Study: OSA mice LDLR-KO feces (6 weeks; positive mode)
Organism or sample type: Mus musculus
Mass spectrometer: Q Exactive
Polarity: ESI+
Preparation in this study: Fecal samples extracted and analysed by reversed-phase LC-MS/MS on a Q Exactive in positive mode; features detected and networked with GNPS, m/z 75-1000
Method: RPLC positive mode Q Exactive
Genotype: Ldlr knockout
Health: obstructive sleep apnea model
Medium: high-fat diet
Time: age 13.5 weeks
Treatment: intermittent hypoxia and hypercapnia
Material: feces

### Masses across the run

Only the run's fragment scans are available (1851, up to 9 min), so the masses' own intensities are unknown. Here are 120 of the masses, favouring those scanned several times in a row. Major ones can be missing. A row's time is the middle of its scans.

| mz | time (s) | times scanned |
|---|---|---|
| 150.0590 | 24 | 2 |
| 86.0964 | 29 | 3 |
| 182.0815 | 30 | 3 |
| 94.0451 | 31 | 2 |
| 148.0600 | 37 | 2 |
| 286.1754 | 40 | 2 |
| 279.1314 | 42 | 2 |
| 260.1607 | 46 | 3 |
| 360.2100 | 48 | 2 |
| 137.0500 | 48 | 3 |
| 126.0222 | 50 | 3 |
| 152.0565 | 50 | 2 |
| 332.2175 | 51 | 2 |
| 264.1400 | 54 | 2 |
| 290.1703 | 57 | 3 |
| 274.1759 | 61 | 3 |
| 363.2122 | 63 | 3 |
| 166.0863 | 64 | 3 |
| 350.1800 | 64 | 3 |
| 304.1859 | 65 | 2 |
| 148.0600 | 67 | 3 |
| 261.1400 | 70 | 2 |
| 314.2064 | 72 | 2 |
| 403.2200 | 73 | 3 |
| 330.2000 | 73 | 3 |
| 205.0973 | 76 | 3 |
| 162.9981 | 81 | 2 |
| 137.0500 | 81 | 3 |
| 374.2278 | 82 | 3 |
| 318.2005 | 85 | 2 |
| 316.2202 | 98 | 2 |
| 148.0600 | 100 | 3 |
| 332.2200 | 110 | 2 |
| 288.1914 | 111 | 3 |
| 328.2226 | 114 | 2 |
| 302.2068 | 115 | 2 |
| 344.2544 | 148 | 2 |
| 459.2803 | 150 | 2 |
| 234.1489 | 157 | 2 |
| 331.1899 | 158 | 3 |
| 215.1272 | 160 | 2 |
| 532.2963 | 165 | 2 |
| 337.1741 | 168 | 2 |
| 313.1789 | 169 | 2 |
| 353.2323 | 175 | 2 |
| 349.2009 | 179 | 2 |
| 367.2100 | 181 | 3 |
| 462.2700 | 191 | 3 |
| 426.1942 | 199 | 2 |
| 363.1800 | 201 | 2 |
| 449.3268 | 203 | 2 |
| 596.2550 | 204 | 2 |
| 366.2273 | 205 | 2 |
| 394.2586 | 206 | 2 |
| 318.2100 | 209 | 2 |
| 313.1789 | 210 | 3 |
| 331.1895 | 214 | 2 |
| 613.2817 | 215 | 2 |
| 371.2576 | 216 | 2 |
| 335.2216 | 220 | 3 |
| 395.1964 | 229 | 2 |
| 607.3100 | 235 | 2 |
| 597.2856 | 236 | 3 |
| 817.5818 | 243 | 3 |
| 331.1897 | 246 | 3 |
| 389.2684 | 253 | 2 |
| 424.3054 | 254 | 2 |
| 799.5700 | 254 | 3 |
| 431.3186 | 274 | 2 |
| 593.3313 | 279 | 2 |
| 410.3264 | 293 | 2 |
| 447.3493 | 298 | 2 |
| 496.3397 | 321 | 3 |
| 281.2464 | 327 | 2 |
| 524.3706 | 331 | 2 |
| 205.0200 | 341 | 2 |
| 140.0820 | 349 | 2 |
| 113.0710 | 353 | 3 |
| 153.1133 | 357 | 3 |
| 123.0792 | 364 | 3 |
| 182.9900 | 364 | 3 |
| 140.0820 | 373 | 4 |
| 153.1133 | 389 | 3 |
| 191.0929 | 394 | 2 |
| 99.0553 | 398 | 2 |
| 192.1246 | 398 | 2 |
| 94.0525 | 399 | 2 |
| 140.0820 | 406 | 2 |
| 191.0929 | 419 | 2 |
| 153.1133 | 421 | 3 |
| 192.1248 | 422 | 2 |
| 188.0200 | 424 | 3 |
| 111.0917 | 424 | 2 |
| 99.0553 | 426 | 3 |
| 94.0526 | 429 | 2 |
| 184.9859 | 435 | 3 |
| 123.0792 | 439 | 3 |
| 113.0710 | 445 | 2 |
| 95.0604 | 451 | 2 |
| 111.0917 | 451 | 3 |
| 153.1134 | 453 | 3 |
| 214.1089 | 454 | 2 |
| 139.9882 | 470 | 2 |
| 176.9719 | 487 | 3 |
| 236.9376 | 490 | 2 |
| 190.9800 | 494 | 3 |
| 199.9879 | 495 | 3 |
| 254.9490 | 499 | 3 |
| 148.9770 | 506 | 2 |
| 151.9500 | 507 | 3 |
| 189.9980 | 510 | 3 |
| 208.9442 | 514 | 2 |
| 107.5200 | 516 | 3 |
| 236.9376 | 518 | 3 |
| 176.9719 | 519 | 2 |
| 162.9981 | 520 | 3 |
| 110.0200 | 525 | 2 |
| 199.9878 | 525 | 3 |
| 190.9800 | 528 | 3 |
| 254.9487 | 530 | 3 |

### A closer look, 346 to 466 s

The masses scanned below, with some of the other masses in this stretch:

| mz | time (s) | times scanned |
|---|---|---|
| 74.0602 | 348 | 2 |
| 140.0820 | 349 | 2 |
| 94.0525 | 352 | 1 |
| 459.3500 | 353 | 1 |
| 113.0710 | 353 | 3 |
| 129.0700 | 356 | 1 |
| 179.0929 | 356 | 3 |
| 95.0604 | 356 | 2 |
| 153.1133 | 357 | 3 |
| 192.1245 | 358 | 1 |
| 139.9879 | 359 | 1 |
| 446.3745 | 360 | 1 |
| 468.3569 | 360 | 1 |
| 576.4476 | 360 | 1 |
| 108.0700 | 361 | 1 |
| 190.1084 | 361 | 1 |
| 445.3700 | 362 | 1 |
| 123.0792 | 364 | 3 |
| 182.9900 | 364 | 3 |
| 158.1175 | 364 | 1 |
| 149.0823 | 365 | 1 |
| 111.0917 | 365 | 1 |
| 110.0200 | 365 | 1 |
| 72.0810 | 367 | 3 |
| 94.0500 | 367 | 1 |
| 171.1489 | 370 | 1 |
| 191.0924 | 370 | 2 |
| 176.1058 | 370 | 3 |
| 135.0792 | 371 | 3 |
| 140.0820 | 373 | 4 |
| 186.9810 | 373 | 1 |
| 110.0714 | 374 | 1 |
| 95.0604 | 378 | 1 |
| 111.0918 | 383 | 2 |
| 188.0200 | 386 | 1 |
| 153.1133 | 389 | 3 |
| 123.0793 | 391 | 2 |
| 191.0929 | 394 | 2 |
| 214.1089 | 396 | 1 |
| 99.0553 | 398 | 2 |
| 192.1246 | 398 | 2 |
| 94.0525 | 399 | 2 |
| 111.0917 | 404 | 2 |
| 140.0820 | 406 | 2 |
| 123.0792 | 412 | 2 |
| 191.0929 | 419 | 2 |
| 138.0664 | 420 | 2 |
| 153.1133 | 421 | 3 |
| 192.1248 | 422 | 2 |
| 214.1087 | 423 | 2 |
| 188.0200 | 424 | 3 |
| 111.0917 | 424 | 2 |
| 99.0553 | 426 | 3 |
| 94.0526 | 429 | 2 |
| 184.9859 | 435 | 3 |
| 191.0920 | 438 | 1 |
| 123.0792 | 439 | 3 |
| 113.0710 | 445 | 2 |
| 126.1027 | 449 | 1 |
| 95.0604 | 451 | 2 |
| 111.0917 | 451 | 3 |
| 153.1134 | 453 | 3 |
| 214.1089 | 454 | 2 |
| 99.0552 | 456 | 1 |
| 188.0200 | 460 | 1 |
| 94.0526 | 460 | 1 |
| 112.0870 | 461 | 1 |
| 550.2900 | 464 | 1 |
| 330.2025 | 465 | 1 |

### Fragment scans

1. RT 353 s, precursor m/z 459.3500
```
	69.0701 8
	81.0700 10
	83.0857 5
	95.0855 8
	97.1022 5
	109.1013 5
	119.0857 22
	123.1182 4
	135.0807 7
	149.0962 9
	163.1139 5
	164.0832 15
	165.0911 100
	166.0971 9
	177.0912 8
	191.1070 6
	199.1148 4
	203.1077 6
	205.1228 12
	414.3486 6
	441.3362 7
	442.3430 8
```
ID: Ion C29H47O4+, likely [M+H]+ of C29H46O4; structure open. (p = 0.78). Class: Prenol lipids.
Peak formulas, by exact mass: 69.0701 C5H9+; 81.0700 C6H9+; 83.0857 C6H11+; 95.0855 C7H11+; 97.1022 C7H13+; 109.1013 C8H13+; 119.0857 C9H11+; 135.0807 C9H11O+; 149.0962 C10H13O+; 164.0832 C10H12O2+•; 165.0911 C10H13O2+; 177.0912 C11H13O2+; 191.1070 C12H15O2+; 203.1077 C13H15O2+; 205.1228 C13H17O2+; 441.3362 C29H45O3+ (loss of H2O)

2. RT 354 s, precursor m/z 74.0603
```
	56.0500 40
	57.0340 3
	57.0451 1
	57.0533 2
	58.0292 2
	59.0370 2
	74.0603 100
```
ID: Ion C3H8NO+, likely [M+H]+ of C3H7NO; structure open. (p = 0.96).
Structure candidates for C3H7NO [M+H]+, most likely first: 0.42 Aminoacetone, CC(=O)CN; 0.06 Acetone oxime, CC(C)=NO; 0.03 N-Methylacetamide, CNC(C)=O; 0.03 3-Aminopropanal, NCCC=O; 0.46 other
Peak formulas, by exact mass: 56.0500 C3H6N+ (loss of H2O); 57.0340 C3H5O+ (loss of NH3); 58.0292 C2H4NO+ (loss of CH4); 74.0603 C3H8NO+ precursor

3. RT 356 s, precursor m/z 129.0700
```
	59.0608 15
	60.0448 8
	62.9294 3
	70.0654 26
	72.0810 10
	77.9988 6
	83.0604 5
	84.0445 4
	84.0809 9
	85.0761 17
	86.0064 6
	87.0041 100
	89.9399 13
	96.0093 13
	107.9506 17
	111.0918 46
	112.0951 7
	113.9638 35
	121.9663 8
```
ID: Unknown.

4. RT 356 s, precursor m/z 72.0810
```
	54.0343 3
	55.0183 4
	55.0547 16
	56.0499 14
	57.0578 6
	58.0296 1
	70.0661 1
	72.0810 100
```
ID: Ion C4H10N+, likely [M+H]+ of C4H9N; structure open. (p = 0.91).
Structure candidates for C4H9N [M+H]+, most likely first: 0.26 Pyrrolidine, C1CCNC1; 0.08 3-Buten-1-amine, C=CCCN; 0.03 cyclopropyl(methanidyl)azanium, [CH2-][NH2+]C1CC1; 0.63 other
Peak formulas, by exact mass: 55.0547 C4H7+ (loss of NH3); 56.0499 C3H6N+ (loss of CH4); 72.0810 C4H10N+ precursor

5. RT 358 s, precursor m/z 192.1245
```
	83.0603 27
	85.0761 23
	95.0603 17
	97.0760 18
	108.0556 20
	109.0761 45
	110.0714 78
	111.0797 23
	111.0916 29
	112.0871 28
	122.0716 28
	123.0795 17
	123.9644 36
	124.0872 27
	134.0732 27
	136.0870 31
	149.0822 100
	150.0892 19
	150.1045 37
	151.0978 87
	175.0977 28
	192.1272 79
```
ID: Ranked ion formulas (unconfirmed): C9H14N5+, score 0.88. Under C9H14N5+: assigned product ions: 175.0977 C9H11N4+, 151.0978 C7H11N4+, 149.0822 C7H9N4+, 136.0870 C7H10N3+, 124.0872 C6H10N3+, 122.0716 C6H8N3+, 112.0871 C5H10N3+, 111.0916 C6H11N2+, 110.0714 C5H8N3+, 109.0761 C6H9N2+, 108.0556 C5H6N3+, 97.0760 C5H9N2+, 95.0603 C5H7N2+, 85.0761 C4H9N2+, 83.0603 C4H7N2+. Neutral losses: NH3 to 175.0977.

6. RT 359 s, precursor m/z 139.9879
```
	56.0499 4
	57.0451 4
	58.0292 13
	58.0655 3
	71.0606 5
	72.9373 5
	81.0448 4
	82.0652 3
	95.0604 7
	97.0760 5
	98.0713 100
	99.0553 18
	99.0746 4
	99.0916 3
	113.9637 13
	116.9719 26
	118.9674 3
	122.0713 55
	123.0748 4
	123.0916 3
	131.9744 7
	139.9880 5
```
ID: Unknown.

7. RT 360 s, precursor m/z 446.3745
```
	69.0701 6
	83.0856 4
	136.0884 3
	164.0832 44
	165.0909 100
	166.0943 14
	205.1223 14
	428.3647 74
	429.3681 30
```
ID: Ranked ion formulas (unconfirmed): C27H48N3O2+, score 0.86. Top candidate: [M+H]+ of C27H47N3O2. Under C27H48N3O2+: fragments: 428.3647 C27H46N3O+, 205.1223 C13H17O2+, 165.0909 C10H13O2+, 69.0701 C5H9+. Neutral losses: H2O to 428.3647.

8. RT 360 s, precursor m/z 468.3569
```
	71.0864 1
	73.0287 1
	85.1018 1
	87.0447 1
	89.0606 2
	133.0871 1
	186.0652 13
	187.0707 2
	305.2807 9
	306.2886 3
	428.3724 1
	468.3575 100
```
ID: Ranked ion formulas (unconfirmed): C29H46N3O2+, score 0.26. Small ions: 89.0606 C4H9O2+, 87.0447 C4H7O2+, 73.0287 C3H5O2+. Possible markers: 89.0606 (polyethylene glycol unit).

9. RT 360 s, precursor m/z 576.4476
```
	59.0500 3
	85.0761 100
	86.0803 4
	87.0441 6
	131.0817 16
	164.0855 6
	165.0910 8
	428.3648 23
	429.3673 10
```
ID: Small ions: 87.0441 C4H7O2+, 85.0761 C4H9N2+.

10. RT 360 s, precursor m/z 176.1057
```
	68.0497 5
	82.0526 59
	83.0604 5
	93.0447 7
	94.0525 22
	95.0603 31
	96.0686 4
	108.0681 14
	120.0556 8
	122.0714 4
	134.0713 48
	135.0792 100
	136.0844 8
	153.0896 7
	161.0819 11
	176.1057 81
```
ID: Ion formula probably C11H14NO+. The call may need more than this one scan.

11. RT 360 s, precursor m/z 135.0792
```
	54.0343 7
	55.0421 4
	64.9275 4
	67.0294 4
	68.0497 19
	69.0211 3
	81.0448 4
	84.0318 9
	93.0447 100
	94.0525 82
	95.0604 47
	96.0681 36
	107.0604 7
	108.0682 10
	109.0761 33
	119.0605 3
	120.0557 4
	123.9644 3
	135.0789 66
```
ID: Neutral losses: HCN to 108.0682. Small ions: 107.0604 C6H7N2+, 95.0604 C5H7N2+, 93.0447 C5H5N2+, 68.0497 C4H6N+.

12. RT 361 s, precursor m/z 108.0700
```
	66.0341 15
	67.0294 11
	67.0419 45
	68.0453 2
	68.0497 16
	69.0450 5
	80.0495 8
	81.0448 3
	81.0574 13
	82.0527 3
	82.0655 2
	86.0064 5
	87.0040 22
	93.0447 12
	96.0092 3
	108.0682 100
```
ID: Small ions: 93.0447 C5H5N2+, 81.0448 C4H5N2+, 80.0495 C5H6N+, 69.0450 C3H5N2+, 68.0497 C4H6N+, 67.0294 C3H3N2+, 66.0341 C4H4N+.

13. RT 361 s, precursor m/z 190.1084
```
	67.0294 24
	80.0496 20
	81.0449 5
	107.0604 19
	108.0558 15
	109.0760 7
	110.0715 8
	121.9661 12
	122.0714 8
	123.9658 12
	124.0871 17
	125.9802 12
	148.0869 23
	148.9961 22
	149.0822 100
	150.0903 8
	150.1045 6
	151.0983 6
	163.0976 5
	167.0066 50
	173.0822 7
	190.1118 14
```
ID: Ion formula probably C9H12N5+. (p = 0.66).
Peak formulas, by exact mass: 67.0294 C3H3N2+; 80.0496 C5H6N+; 81.0449 C4H5N2+; 107.0604 C6H7N2+ (loss of C3H5N3); 108.0558 C5H6N3+ (loss of C4H6N2); 109.0760 C6H9N2+ (loss of C3H3N3); 110.0715 C5H8N3+ (loss of C4H4N2); 122.0714 C6H8N3+ (loss of C3H4N2); 124.0871 C6H10N3+ (loss of C3H2N2); 148.0869 C8H10N3+ (loss of CH2N2); 149.0822 C7H9N4+ (loss of C2H3N); 151.0983 C7H11N4+ (loss of C2HN); 163.0976 C8H11N4+ (loss of HCN); 173.0822 C9H9N4+ (loss of NH3)

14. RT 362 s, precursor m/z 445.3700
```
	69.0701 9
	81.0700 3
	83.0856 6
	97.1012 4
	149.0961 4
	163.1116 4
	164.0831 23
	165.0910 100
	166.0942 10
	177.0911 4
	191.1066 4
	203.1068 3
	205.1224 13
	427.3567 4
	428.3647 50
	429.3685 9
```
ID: Ion C29H49O3+, likely [M+H]+ of C29H48O3; structure open. (p = 0.88). Class: Prenol lipids.
Structure candidates for C29H48O3 [M+H]+, most likely first: 0.17 Cc1c(C)c2c(c(C)c1O)CC(=O)C(C)(CCCC(C)CCCC(C)CCCC(C)C)O2; 0.06 Cc1c(C)c2c(c(C)c1O)CCC(C)(CCCC(C)CCCC(C)CCCC1(C)CO1)O2 (in silico); 0.77 other
Peak formulas, by exact mass: 69.0701 C5H9+; 83.0856 C6H11+; 149.0961 C10H13O+; 164.0831 C10H12O2+•; 165.0910 C10H13O2+; 205.1224 C13H17O2+; 427.3567 C29H47O2+ (loss of H2O); 428.3647 C29H48O2+•

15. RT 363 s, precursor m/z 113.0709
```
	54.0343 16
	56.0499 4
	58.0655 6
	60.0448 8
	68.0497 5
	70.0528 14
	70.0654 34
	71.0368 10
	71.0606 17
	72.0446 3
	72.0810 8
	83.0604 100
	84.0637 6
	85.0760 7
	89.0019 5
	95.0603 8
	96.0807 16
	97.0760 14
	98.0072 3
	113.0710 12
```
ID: Ion C5H9N2O+, likely [M+H]+ of C5H8N2O; structure open. (p = 0.78).
Peak formulas, by exact mass: 54.0343 C3H4N+ (loss of C2H5NO); 56.0499 C3H6N+ (loss of C2H3NO); 58.0655 C3H8N+ (loss of C2HNO); 60.0448 C2H6NO+ (loss of C3H3N); 68.0497 C4H6N+ (loss of CH3NO); 70.0654 C4H8N+ (loss of HNCO); 71.0606 C3H7N2+ (loss of C2H2O); 83.0604 C4H7N2+ (loss of CH2O); 85.0760 C4H9N2+ (loss of CO); 95.0603 C5H7N2+ (loss of H2O); 113.0710 C5H9N2O+ precursor

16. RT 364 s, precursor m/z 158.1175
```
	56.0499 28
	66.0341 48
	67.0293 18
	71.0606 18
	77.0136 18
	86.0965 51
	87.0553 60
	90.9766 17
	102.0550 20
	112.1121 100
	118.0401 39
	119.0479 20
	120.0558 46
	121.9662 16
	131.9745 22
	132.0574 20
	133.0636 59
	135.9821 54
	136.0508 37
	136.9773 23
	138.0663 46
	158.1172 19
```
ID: The ion is C8H16NO2+. Some main peaks are unassigned, so the spectrum may be mixed.

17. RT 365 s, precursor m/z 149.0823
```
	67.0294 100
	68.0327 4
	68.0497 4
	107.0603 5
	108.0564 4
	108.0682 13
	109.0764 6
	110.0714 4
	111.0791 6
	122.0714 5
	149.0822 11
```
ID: Ion C7H9N4+, likely [M+H]+ of C7H8N4; structure open. (p = 0.80).
Structure candidates for C7H8N4 [M+H]+, most likely first: 0.22 (2,6-dimethylpyrimidin-4-yl)cyanamide, Cc1cc(NC#N)nc(C)n1; 0.14 (4,6-Dimethylpyrimidin-2-yl)cyanamide, Cc1cc(C)nc(NC#N)n1; 0.10 5,7-dimethyl-[1,2,4]triazolo[1,5-a]pyrimidine, Cc1cc(C)n2ncnc2n1; 0.54 other
Peak formulas, by exact mass: 67.0294 C3H3N2+ (loss of C4H6N2); 107.0603 C6H7N2+ (loss of CH2N2); 108.0682 C6H8N2+•; 109.0764 C6H9N2+ (loss of CN2); 110.0714 C5H8N3+ (loss of C2HN); 122.0714 C6H8N3+ (loss of HCN); 149.0822 C7H9N4+ precursor

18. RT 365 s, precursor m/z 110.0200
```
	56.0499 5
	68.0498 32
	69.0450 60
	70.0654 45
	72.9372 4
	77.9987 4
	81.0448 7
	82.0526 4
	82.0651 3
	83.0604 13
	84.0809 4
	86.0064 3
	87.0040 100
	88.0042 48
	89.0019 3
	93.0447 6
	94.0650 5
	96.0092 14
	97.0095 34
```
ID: Not annotated.

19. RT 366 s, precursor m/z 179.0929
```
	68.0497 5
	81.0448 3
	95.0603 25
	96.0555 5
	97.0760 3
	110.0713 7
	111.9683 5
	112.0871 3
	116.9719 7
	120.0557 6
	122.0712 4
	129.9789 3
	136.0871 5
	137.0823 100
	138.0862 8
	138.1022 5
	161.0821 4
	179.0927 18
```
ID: Ion C8H11N4O+, likely [M+H]+ of C8H10N4O; structure open. (p = 0.85).
Peak formulas, by exact mass: 68.0497 C4H6N+; 95.0603 C5H7N2+ (loss of C3H4N2O); 96.0555 C4H6N3+ (loss of C4H5NO); 110.0713 C5H8N3+ (loss of C3H3NO); 120.0557 C6H6N3+ (loss of C2H5NO); 136.0871 C7H10N3+ (loss of HNCO); 137.0823 C6H9N4+ (loss of C2H2O); 179.0927 C8H11N4O+ precursor

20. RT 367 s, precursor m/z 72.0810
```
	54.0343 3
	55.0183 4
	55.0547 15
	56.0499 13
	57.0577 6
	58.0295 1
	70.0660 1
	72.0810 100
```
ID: Ion C4H10N+, likely [M+H]+ of C4H9N; structure open. (p = 0.91).
Structure candidates for C4H9N [M+H]+, most likely first: 0.26 Pyrrolidine, C1CCNC1; 0.08 3-Buten-1-amine, C=CCCN; 0.03 cyclopropyl(methanidyl)azanium, [CH2-][NH2+]C1CC1; 0.63 other
Peak formulas, by exact mass: 55.0547 C4H7+ (loss of NH3); 56.0499 C3H6N+ (loss of CH4); 72.0810 C4H10N+ precursor

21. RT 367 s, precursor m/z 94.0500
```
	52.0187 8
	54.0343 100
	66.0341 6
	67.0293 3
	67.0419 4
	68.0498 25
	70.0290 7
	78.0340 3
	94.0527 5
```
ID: Unassigned.

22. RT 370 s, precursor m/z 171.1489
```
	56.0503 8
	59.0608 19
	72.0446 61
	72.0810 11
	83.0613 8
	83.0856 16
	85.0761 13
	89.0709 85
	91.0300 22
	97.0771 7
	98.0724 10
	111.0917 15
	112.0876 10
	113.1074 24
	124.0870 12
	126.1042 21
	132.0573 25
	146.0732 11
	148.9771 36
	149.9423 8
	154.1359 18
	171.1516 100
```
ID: Small ions: 113.1074 C6H13N2+, 111.0917 C6H11N2+, 97.0771 C5H9N2+, 89.0709 C3H9N2O+, 85.0761 C4H9N2+, 83.0856 C6H11+, 83.0613 C4H7N2+, 72.0810 C4H10N+, 72.0446 C3H6NO+, 59.0608 C2H7N2+, 56.0503 C3H6N+.

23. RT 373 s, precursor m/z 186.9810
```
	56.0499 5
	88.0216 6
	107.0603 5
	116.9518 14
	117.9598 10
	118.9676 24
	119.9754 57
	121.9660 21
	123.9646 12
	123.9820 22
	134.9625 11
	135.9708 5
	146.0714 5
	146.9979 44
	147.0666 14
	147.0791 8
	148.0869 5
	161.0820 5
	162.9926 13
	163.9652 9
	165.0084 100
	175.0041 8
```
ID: No annotation.

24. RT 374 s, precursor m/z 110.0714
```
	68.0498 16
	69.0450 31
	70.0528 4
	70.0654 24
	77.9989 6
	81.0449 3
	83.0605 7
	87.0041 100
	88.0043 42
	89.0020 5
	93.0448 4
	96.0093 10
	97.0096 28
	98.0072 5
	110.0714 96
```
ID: The ion is C5H8N3+. This scan alone may not settle the call.

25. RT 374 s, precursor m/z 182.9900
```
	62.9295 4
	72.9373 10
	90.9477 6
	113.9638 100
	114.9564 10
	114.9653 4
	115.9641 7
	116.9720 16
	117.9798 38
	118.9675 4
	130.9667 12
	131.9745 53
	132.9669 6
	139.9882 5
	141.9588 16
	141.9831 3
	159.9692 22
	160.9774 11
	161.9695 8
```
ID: Reads as inorganic or metal-containing ion. (p = 0.80)

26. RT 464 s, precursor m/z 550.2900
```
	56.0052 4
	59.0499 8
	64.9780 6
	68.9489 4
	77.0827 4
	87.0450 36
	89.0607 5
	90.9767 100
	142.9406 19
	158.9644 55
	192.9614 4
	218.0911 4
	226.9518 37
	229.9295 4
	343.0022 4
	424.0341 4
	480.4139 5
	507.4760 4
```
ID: Small ions: 89.0607 C4H9O2+, 87.0450 C4H7O2+, 59.0499 C3H7O+.

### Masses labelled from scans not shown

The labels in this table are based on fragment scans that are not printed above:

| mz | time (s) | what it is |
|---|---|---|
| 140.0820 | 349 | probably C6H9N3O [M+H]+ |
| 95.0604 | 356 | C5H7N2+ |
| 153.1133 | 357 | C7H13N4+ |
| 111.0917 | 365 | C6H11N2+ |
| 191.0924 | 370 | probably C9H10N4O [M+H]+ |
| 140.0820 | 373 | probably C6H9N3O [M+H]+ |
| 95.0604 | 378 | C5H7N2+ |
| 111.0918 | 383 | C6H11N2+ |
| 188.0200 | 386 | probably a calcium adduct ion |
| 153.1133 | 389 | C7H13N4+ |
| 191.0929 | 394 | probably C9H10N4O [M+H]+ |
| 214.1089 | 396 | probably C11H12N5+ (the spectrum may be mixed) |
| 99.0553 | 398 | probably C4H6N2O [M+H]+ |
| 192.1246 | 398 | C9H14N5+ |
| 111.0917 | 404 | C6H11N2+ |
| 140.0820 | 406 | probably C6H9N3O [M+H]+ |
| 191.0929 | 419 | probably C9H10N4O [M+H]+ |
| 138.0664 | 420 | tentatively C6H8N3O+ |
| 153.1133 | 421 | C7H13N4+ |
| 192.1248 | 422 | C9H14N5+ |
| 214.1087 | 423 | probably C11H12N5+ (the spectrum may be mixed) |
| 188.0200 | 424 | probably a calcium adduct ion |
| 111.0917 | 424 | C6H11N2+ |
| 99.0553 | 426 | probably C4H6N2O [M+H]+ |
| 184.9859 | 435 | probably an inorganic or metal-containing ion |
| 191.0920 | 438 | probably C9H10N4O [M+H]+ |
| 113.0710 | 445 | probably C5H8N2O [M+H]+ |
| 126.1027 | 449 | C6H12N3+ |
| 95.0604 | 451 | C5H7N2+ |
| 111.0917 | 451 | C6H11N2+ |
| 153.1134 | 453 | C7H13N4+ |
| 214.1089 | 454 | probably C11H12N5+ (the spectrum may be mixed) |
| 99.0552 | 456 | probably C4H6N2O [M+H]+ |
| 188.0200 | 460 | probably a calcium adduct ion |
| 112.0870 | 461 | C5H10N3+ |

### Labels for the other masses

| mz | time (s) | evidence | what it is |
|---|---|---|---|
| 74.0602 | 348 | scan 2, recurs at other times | probably C3H7NO [M+H]+ (perhaps background, or a peak's tail) |
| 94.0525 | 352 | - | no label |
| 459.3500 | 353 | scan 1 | probably C29H46O4 [M+H]+ |
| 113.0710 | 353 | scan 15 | probably C5H8N2O [M+H]+ |
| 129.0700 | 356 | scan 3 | no label |
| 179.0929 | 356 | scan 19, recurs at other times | probably C8H10N4O [M+H]+ (perhaps background, or a peak's tail) |
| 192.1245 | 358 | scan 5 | no label |
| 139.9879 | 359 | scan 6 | no label |
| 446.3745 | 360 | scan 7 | no label |
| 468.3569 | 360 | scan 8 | no label |
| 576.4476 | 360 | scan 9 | no label |
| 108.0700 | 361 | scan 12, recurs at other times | no label (perhaps background, or a peak's tail) |
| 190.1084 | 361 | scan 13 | tentatively C9H12N5+ |
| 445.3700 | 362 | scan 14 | probably C29H48O3 [M+H]+ |
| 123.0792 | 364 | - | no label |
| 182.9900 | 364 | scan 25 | probably an inorganic or metal-containing ion |
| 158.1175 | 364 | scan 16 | probably C8H16NO2+ (the spectrum may be mixed) |
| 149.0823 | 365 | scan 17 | probably C7H8N4 [M+H]+ |
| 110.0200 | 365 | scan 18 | no label |
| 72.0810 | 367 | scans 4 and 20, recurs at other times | probably C4H9N [M+H]+ (perhaps background, or a peak's tail) |
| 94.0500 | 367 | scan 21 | no label |
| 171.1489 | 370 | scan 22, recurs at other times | no label (perhaps background, or a peak's tail) |
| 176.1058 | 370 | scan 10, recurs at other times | tentatively C11H14NO+ (perhaps background, or a peak's tail) |
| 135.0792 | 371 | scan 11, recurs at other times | no label (perhaps background, or a peak's tail) |
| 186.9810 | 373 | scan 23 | no label |
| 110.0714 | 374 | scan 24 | probably C5H8N3+ |
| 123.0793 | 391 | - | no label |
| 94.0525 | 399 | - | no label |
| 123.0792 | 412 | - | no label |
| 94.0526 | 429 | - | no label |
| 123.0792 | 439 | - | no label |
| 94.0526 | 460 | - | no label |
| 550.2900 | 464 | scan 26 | no label |
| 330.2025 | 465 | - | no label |